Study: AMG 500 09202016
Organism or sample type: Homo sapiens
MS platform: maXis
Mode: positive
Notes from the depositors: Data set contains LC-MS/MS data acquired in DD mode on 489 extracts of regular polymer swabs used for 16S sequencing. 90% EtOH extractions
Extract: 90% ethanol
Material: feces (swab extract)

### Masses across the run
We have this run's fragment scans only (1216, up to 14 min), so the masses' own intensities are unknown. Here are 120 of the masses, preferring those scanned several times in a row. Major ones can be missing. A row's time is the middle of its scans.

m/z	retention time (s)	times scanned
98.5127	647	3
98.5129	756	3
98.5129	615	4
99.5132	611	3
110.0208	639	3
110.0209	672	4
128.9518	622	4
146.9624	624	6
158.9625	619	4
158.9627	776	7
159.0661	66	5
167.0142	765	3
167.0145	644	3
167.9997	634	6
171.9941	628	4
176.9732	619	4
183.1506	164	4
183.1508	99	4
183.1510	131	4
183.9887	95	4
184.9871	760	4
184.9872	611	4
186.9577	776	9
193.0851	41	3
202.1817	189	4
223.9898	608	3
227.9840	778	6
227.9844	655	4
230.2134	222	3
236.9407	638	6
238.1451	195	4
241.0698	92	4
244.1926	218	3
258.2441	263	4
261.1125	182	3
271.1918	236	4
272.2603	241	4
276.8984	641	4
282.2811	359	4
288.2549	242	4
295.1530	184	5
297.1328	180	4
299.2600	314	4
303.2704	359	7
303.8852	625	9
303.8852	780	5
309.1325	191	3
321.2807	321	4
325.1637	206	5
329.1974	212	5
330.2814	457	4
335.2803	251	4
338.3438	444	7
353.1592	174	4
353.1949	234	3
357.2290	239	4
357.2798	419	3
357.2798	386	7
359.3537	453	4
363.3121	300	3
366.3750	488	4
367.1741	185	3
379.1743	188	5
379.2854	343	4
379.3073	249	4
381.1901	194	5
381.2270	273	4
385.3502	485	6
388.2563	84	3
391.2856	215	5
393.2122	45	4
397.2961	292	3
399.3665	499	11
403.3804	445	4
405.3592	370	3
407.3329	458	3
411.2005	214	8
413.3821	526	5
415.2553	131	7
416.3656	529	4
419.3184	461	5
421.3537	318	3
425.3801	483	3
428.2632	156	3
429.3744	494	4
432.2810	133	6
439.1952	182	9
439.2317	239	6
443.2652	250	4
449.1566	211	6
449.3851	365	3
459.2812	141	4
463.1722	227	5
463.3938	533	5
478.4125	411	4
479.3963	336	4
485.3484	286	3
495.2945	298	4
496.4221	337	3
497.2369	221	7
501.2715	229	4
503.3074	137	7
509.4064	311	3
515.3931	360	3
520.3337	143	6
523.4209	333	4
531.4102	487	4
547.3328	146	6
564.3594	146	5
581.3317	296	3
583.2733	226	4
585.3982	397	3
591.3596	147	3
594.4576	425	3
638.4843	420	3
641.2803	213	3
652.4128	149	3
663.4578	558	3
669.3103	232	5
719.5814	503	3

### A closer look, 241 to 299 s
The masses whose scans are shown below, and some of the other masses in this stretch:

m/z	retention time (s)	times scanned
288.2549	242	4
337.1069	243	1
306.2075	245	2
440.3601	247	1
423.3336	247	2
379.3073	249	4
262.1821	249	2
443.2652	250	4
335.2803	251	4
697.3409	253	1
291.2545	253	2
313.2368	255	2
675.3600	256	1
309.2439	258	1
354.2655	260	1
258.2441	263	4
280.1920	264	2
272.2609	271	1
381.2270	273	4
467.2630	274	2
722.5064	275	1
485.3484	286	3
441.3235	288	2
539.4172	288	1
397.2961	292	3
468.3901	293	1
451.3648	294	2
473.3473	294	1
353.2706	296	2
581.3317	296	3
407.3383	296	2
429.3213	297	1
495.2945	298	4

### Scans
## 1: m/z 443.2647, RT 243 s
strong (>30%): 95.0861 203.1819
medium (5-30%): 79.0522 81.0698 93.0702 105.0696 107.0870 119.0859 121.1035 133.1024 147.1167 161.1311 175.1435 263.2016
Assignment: The ion is C23H39O8+. A better scan would help confirm this.

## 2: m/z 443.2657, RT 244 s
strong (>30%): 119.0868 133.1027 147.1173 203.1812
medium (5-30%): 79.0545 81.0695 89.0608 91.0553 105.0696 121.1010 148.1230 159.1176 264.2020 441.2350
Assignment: Best ion formula, uncertain: C23H39O8+. A better scan would help confirm this.

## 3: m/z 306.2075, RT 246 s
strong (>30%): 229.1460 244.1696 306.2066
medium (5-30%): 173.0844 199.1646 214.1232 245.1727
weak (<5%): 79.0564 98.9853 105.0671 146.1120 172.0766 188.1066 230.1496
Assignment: Ion C18H28NO3+, likely [M+H]+ of C18H27NO3; structure open.
Peak assignments: 306.2066: C18H28NO3+ precursor | 244.1696: C16H22NO+ | 229.1460: C15H19NO+• | 188.1066: C12H14NO+

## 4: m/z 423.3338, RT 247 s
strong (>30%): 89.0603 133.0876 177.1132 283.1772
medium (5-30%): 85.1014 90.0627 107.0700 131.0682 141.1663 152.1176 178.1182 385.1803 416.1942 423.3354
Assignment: Best ion formula, uncertain: C22H47O7+. A better scan would help confirm this.

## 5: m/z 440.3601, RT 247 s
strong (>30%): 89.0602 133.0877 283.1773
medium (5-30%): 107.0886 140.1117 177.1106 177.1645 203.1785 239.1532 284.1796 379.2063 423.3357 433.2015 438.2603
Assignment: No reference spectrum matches. Formula: undetermined. By mass alone: 89.0602 C4H9O2+.

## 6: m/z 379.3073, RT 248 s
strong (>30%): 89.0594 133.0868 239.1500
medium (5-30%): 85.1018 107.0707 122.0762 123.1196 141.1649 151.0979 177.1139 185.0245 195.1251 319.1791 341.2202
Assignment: Ion C20H43O6+, likely [M+H]+ of C20H42O6; structure open. A better scan would help confirm this.
Peak assignments: 239.1500: C10H23O6+ | 133.0868: C6H13O3+ | 107.0707: C4H11O3+ | 89.0594: C4H9O2+ | 85.1018: C6H13+
Chance of each structure for C20H42O6 [M+H]+: 2-[2-[2-[2-(2-decoxyethoxy)ethoxy]ethoxy]ethoxy]ethanol, CCCCCCCCCCOCCOCCOCCOCCOCCO, p=0.22 | CC(C)CCCCCCCOCCOCCOCCOCCOCCO, p=0.06 | CCCCCCC(C)CCOCCOCCOCCOCCOCCO, p=0.05 | CCCCCCCCC(C)OCCOCCOCCOCCOCCO, p=0.03 | other, p=0.64

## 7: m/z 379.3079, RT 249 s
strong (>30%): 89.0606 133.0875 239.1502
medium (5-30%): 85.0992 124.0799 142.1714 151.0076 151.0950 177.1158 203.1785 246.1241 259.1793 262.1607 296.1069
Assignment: Best ion formula, uncertain: C20H43O6+. A better scan would help confirm this.

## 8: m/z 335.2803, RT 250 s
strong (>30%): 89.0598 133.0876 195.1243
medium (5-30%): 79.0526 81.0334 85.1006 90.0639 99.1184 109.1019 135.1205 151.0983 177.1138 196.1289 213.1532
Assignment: The ion is C18H39O5+. A better scan would help confirm this.

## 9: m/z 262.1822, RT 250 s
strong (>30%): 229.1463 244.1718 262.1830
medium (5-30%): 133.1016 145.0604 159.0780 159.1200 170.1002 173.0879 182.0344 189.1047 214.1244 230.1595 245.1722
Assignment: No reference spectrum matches. Formula: undetermined. Precursor loses H2O to 244.1718. By mass alone: 133.1016 C10H13+.

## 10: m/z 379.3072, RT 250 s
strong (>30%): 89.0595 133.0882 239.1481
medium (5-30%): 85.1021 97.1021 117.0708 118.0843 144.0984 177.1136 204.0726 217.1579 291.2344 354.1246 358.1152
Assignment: Best ion formula, uncertain: C20H43O6+.

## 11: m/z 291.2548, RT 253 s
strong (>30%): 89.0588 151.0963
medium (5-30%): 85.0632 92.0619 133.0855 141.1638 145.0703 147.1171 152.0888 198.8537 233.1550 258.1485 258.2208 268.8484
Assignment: Ion C16H35O4+, likely [M+H]+ of C16H34O4; structure open. Likely class: Organooxygen compounds. A better scan would help confirm this.
Peak assignments: 151.0963: C6H15O4+ | 147.1171: C11H15+ | 141.1638: C10H21+ | 92.0619: C7H8+•
Chance of each structure for C16H34O4 [M+H]+: 2-[2-(2-decoxyethoxy)ethoxy]ethanol, CCCCCCCCCCOCCOCCOCCO, p=0.39 | 2-[2-(2-decan-2-yloxyethoxy)ethoxy]ethanol, CCCCCCCCC(C)OCCOCCOCCO, p=0.11 | 2-[2-(2-decan-3-yloxyethoxy)ethoxy]ethanol, CCCCCCCC(CC)OCCOCCOCCO, p=0.04 | other, p=0.46

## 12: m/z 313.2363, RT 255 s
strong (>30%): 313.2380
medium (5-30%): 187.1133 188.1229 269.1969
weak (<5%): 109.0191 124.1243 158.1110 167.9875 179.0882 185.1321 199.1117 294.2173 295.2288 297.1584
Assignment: Elutes with scan 11, and together they fit one molecule, C16H34O4, as [M+H]+ there and [M+Na]+ here. Without that clue: Best ion formula, uncertain: C18H33O4+. A better scan would help confirm this.

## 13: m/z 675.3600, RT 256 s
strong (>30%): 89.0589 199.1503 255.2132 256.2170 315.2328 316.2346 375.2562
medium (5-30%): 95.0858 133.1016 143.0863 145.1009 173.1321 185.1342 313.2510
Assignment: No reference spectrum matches. Formula: undetermined. By mass alone: 173.1321 C13H17+, 145.1009 C11H13+, 143.0863 C11H11+, 133.1016 C10H13+, 95.0858 C7H11+, 89.0589 C4H9O2+.

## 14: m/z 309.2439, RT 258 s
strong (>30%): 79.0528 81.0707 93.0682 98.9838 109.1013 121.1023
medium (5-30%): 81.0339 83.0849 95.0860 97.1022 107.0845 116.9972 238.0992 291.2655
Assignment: The ion is C19H33O3+. A better scan would help confirm this.

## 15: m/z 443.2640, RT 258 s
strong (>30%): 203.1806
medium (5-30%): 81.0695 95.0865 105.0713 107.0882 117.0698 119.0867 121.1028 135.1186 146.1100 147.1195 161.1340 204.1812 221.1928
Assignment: Best ion formula, uncertain: C23H39O8+. A better scan would help confirm this.

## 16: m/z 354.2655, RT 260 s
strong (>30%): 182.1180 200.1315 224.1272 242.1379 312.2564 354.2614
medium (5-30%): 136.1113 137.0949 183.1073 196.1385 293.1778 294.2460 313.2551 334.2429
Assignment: The ion is C20H36NO4+. A better scan would help confirm this.

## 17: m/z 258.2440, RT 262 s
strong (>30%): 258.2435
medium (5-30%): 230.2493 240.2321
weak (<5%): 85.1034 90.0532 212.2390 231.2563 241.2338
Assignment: Best ion formula, uncertain: C15H32NO2+. A better scan would help confirm this.

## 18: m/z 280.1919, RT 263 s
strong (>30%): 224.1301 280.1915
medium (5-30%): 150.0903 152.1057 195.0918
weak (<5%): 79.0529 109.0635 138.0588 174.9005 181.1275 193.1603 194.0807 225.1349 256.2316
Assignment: The ion is C16H26NO3+. A better scan would help confirm this.

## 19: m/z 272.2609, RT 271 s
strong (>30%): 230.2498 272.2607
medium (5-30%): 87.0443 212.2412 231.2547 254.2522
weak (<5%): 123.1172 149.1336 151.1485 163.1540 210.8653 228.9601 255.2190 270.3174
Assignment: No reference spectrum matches. Formula: undetermined. Precursor loses C2H2O to 230.2498.

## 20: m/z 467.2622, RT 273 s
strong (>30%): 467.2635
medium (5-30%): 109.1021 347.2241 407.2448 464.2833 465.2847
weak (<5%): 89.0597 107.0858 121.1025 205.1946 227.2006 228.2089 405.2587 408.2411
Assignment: The ion is C23H40NaO8+. A better scan would help confirm this.

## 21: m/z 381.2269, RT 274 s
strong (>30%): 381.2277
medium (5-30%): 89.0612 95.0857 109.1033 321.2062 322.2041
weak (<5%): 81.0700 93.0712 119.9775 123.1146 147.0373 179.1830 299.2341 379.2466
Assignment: Best ion formula, uncertain: C21H33O6+.
Peak assignments: 381.2277: C21H33O6+ precursor | 321.2062: C19H29O4+ | 95.0857: C7H11+ | 81.0700: C6H9+
Chance of each structure for C21H32O6 [M+H]+: COCC(=O)C1CCC2C(CCC3(C)C(OC(C)=O)CCC23)C1C(=O)OC, p=0.06 | C#CCCCCCCCCC1CC(CC(COC(C)=O)OC(C)=O)C(=O)O1, p=0.04 | other, p=0.90

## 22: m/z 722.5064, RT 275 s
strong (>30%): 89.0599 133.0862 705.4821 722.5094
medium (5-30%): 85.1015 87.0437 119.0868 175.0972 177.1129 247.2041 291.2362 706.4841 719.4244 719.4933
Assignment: Best ion formula, uncertain: C37H72NO12+. Likely class: Phenol ethers.
Peak assignments: 722.5094: C37H72NO12+ precursor | 247.2041: C17H27O+ | 177.1129: C8H17O4+ | 175.0972: C8H15O4+ | 133.0862: C6H13O3+ | 89.0599: C4H9O2+ | 87.0437: C4H7O2+ | 85.1015: C6H13+

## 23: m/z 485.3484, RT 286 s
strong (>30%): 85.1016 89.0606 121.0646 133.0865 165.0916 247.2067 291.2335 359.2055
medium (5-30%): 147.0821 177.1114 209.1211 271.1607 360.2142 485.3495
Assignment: [M+H]+ of C27H48O7; a weak lead is CCCCCCCCCc1ccc(OCCOCCOCCOCCOCCOCCO)cc1 or something close to it. Likely class: Benzene and substituted derivatives.
Peak assignments: 485.3495: C27H49O7+ precursor | 359.2055: C18H31O7+ | 247.2067: C17H27O+ | 165.0916: C10H13O2+ | 121.0646: C8H9O+ | 85.1016: C6H13+
Chance of each structure for C27H48O7 [M+H]+: CCCCCCCCCc1ccc(OCCOCCOCCOCCOCCOCCO)cc1, p=0.12 | CCCCCCC(C)(C)c1ccc(OCCOCCOCCOCCOCCOCCO)cc1, p=0.12 | other, p=0.76

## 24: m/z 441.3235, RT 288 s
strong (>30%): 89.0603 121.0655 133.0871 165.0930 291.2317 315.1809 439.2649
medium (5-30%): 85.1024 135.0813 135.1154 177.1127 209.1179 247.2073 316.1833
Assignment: [M+H]+ of C25H44O6; a weak lead is CCCCCCC(C)(C)c1ccc(OCCOCCOCCOCCOCCO)cc1 or something close to it.
Peak assignments: 315.1809: C16H27O6+ | 291.2317: C19H31O2+ | 209.1179: C12H17O3+ | 135.0813: C9H11O+ | 121.0655: C8H9O+
Chance of each structure for C25H44O6 [M+H]+: CCCCCCC(C)(C)c1ccc(OCCOCCOCCOCCOCCO)cc1, p=0.21 | CCCCCCCCCc1ccc(OCCOCCOCCOCCOCCO)cc1, p=0.12 | other, p=0.67

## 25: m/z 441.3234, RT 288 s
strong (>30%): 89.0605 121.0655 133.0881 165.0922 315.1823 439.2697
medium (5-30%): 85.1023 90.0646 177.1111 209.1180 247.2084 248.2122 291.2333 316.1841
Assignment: Best ion formula, uncertain: C25H45O6+. A better scan would help confirm this.

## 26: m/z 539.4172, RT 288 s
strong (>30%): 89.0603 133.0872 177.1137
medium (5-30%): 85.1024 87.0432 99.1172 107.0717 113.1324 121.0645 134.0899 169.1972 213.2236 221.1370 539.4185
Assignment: The ion is C28H59O9+. A better scan would help confirm this.

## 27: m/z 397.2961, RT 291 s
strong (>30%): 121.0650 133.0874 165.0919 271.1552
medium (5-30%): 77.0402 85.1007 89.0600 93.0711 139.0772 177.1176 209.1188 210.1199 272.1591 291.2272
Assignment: Ion C23H41O5+, likely [M+H]+ of C23H40O5; structure open. A better scan would help confirm this.
Peak assignments: 271.1552: C14H23O5+ | 165.0919: C10H13O2+ | 121.0650: C8H9O+ | 85.1007: C6H13+
Chance of each structure for C23H40O5 [M+H]+: nonoxynol 4, CCCCCCCCCc1ccc(OCCOCCOCCOCCO)cc1, p=0.27 | CC(C)CCCCCCc1ccc(OCCOCCOCCOCCO)cc1, p=0.08 | 2-[2-[2-(2-nonoxyethoxy)ethoxy]ethoxy]ethoxybenzene, CCCCCCCCCOCCOCCOCCOCCOc1ccccc1, p=0.08 | CCCC(C)(CC(C)C)c1ccc(OCCOCCOCCOCCO)cc1, p=0.03 | CCCCCCC(C)(C)c1ccc(OCCOCCOCCOCCO)cc1, p=0.03 | other, p=0.51

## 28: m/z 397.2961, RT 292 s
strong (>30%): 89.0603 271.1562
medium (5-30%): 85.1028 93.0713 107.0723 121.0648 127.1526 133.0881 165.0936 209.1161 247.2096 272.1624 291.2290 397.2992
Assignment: Best ion formula, uncertain: C23H41O5+. A better scan would help confirm this.

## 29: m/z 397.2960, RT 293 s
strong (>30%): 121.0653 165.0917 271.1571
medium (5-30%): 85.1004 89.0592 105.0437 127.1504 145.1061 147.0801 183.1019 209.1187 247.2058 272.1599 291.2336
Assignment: [M+H]+ of C23H40O5; a weak lead is CCCCCCC(C)(C)c1ccc(OCCOCCOCCOCCO)cc1 or something close to it.
Peak assignments: 247.2058: C17H27O+ | 183.1019: C10H15O3+ | 165.0917: C10H13O2+ | 147.0801: C10H11O+ | 121.0653: C8H9O+ | 85.1004: C6H13+
Chance of each structure for C23H40O5 [M+H]+: CCCCCCC(C)(C)c1ccc(OCCOCCOCCOCCO)cc1, p=0.38 | CCCC(C)(CC(C)C)c1ccc(OCCOCCOCCOCCO)cc1, p=0.05 | CCC(C)CCC(CC)c1ccc(OCCOCCOCCOCCO)cc1, p=0.04 | other, p=0.53

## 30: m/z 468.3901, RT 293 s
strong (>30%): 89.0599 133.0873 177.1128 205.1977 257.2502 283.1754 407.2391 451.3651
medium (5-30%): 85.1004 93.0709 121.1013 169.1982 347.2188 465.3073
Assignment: Ion C24H54NO7+, likely [M+NH4]+ of C24H50O7; structure open. Likely class: Organooxygen compounds. A better scan would help confirm this.
Peak assignments: 451.3651: C24H51O7+ | 283.1754: C12H27O7+ | 121.1013: C9H13+ | 85.1004: C6H13+
Chance of each structure for C24H50O7 [M+NH4]+: Hexaethylene glycol monododecyl ether, CCCCCCCCCCCCOCCOCCOCCOCCOCCOCCO, p=0.39 | other, p=0.61

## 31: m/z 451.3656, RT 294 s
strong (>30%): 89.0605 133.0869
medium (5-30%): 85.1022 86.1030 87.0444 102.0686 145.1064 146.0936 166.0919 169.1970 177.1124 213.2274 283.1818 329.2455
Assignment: Comes out with scan 30, and the two masses fit one molecule, C24H50O7, as [M+NH4]+ there and [M+H]+ here. The ion is then C24H51O7+.

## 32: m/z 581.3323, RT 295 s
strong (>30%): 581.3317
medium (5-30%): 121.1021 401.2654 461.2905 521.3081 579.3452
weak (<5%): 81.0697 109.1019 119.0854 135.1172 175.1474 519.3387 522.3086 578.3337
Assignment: Best ion formula, uncertain: C31H49O10+.
Peak assignments: 581.3317: C31H49O10+ precursor | 521.3081: C29H45O8+ | 461.2905: C27H41O6+ | 401.2654: C25H37O4+ | 175.1474: C13H19+ | 135.1172: C10H15+ | 121.1021: C9H13+ | 119.0854: C9H11+ | 109.1019: C8H13+ | 81.0697: C6H9+

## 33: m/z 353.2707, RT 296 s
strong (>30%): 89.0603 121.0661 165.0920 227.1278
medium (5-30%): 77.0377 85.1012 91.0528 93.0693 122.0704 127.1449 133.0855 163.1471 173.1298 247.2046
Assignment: Best ion formula, uncertain: C21H37O4+. A better scan would help confirm this.

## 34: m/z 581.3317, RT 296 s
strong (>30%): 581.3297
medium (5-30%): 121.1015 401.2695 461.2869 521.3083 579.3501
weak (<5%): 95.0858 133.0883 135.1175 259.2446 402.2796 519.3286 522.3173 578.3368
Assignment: Best ion formula, uncertain: C31H49O10+.
Peak assignments: 581.3297: C31H49O10+ precursor | 522.3173: C29H46O8+• | 521.3083: C29H45O8+ | 519.3286: C30H47O7+ | 461.2869: C27H41O6+ | 401.2695: C25H37O4+ | 135.1175: C10H15+ | 121.1015: C9H13+ | 95.0858: C7H11+

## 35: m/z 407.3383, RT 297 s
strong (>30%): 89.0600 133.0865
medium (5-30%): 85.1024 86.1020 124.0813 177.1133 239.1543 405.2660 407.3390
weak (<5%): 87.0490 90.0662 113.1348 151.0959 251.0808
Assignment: [M+H]+ of C22H46O6; a weak lead is Laureth-5, CCCCCCCCCCCCOCCOCCOCCOCCOCCO or something close to it. A better scan would help confirm this.
Chance of each structure for C22H46O6 [M+H]+: Laureth-5, CCCCCCCCCCCCOCCOCCOCCOCCOCCO, p=0.38 | CCCCCCCCC(C)CCOCCOCCOCCOCCOCCO, p=0.07 | CCCCCCCCCCC(C)OCCOCCOCCOCCOCCO, p=0.04 | CCCCCCCCCC(C)COCCOCCOCCOCCOCCO, p=0.04 | other, p=0.47

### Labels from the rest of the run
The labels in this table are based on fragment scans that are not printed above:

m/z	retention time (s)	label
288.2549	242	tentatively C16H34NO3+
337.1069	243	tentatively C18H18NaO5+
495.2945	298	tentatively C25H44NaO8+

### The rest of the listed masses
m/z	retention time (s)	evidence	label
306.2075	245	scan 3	probably C18H27NO3 [M+H]+
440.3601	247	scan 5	unlabelled
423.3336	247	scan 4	tentatively C22H47O7+
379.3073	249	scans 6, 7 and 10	probably C20H42O6 [M+H]+
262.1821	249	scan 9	unlabelled
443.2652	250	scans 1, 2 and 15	probably C23H39O8+
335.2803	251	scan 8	probably C18H39O5+
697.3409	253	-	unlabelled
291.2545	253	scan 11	probably C16H34O4 [M+H]+
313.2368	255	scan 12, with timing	tentatively C18H33O4+, though it may just be [M+Na]+ of the molecule that gives 291.2545 (C16H34O4)
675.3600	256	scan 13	unlabelled
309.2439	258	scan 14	probably C19H33O3+
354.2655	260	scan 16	probably C20H36NO4+
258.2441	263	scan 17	tentatively C15H32NO2+
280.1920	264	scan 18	probably C16H26NO3+
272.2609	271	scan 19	unlabelled
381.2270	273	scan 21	tentatively C21H33O6+
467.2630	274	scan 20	probably C23H40NaO8+
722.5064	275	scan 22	tentatively C37H72NO12+
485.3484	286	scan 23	tentatively CCCCCCCCCc1ccc(OCCOCCOCCOCCOCCOCCO)cc1 or an isomer, C27H48O7 [M+H]+, usually a lab contaminant
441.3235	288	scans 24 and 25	tentatively CCCCCCC(C)(C)c1ccc(OCCOCCOCCOCCOCCO)cc1 or an isomer, C25H44O6 [M+H]+, usually a lab contaminant
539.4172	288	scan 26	probably C28H59O9+
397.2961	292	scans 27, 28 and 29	tentatively CCCCCCC(C)(C)c1ccc(OCCOCCOCCOCCO)cc1 or an isomer, C23H40O5 [M+H]+, usually a lab contaminant
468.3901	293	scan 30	probably C24H50O7 [M+NH4]+
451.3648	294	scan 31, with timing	probably [M+H]+ of the molecule that gives 468.3901 (C24H50O7)
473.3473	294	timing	probably [M+Na]+ of the molecule that gives 468.3901 (C24H50O7)
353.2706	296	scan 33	tentatively C21H37O4+
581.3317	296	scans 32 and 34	tentatively C31H49O10+
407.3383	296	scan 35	tentatively Laureth-5 or an isomer, C22H46O6 [M+H]+, usually a lab contaminant
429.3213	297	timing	probably [M+Na]+ of the molecule that gives 407.3383 (tentatively Laureth-5 or an isomer), usually a lab contaminant

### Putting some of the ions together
- At 293 s, 3 masses probably come from one molecule, C24H50O7: 468.3901 [M+NH4]+, 451.3648 [M+H]+ and 473.3473 [M+Na]+.
- At 296 s, 2 masses probably come from one molecule, tentatively Laureth-5 or an isomer (C22H46O6), usually a lab contaminant: 407.3383 [M+H]+ and 429.3213 [M+Na]+.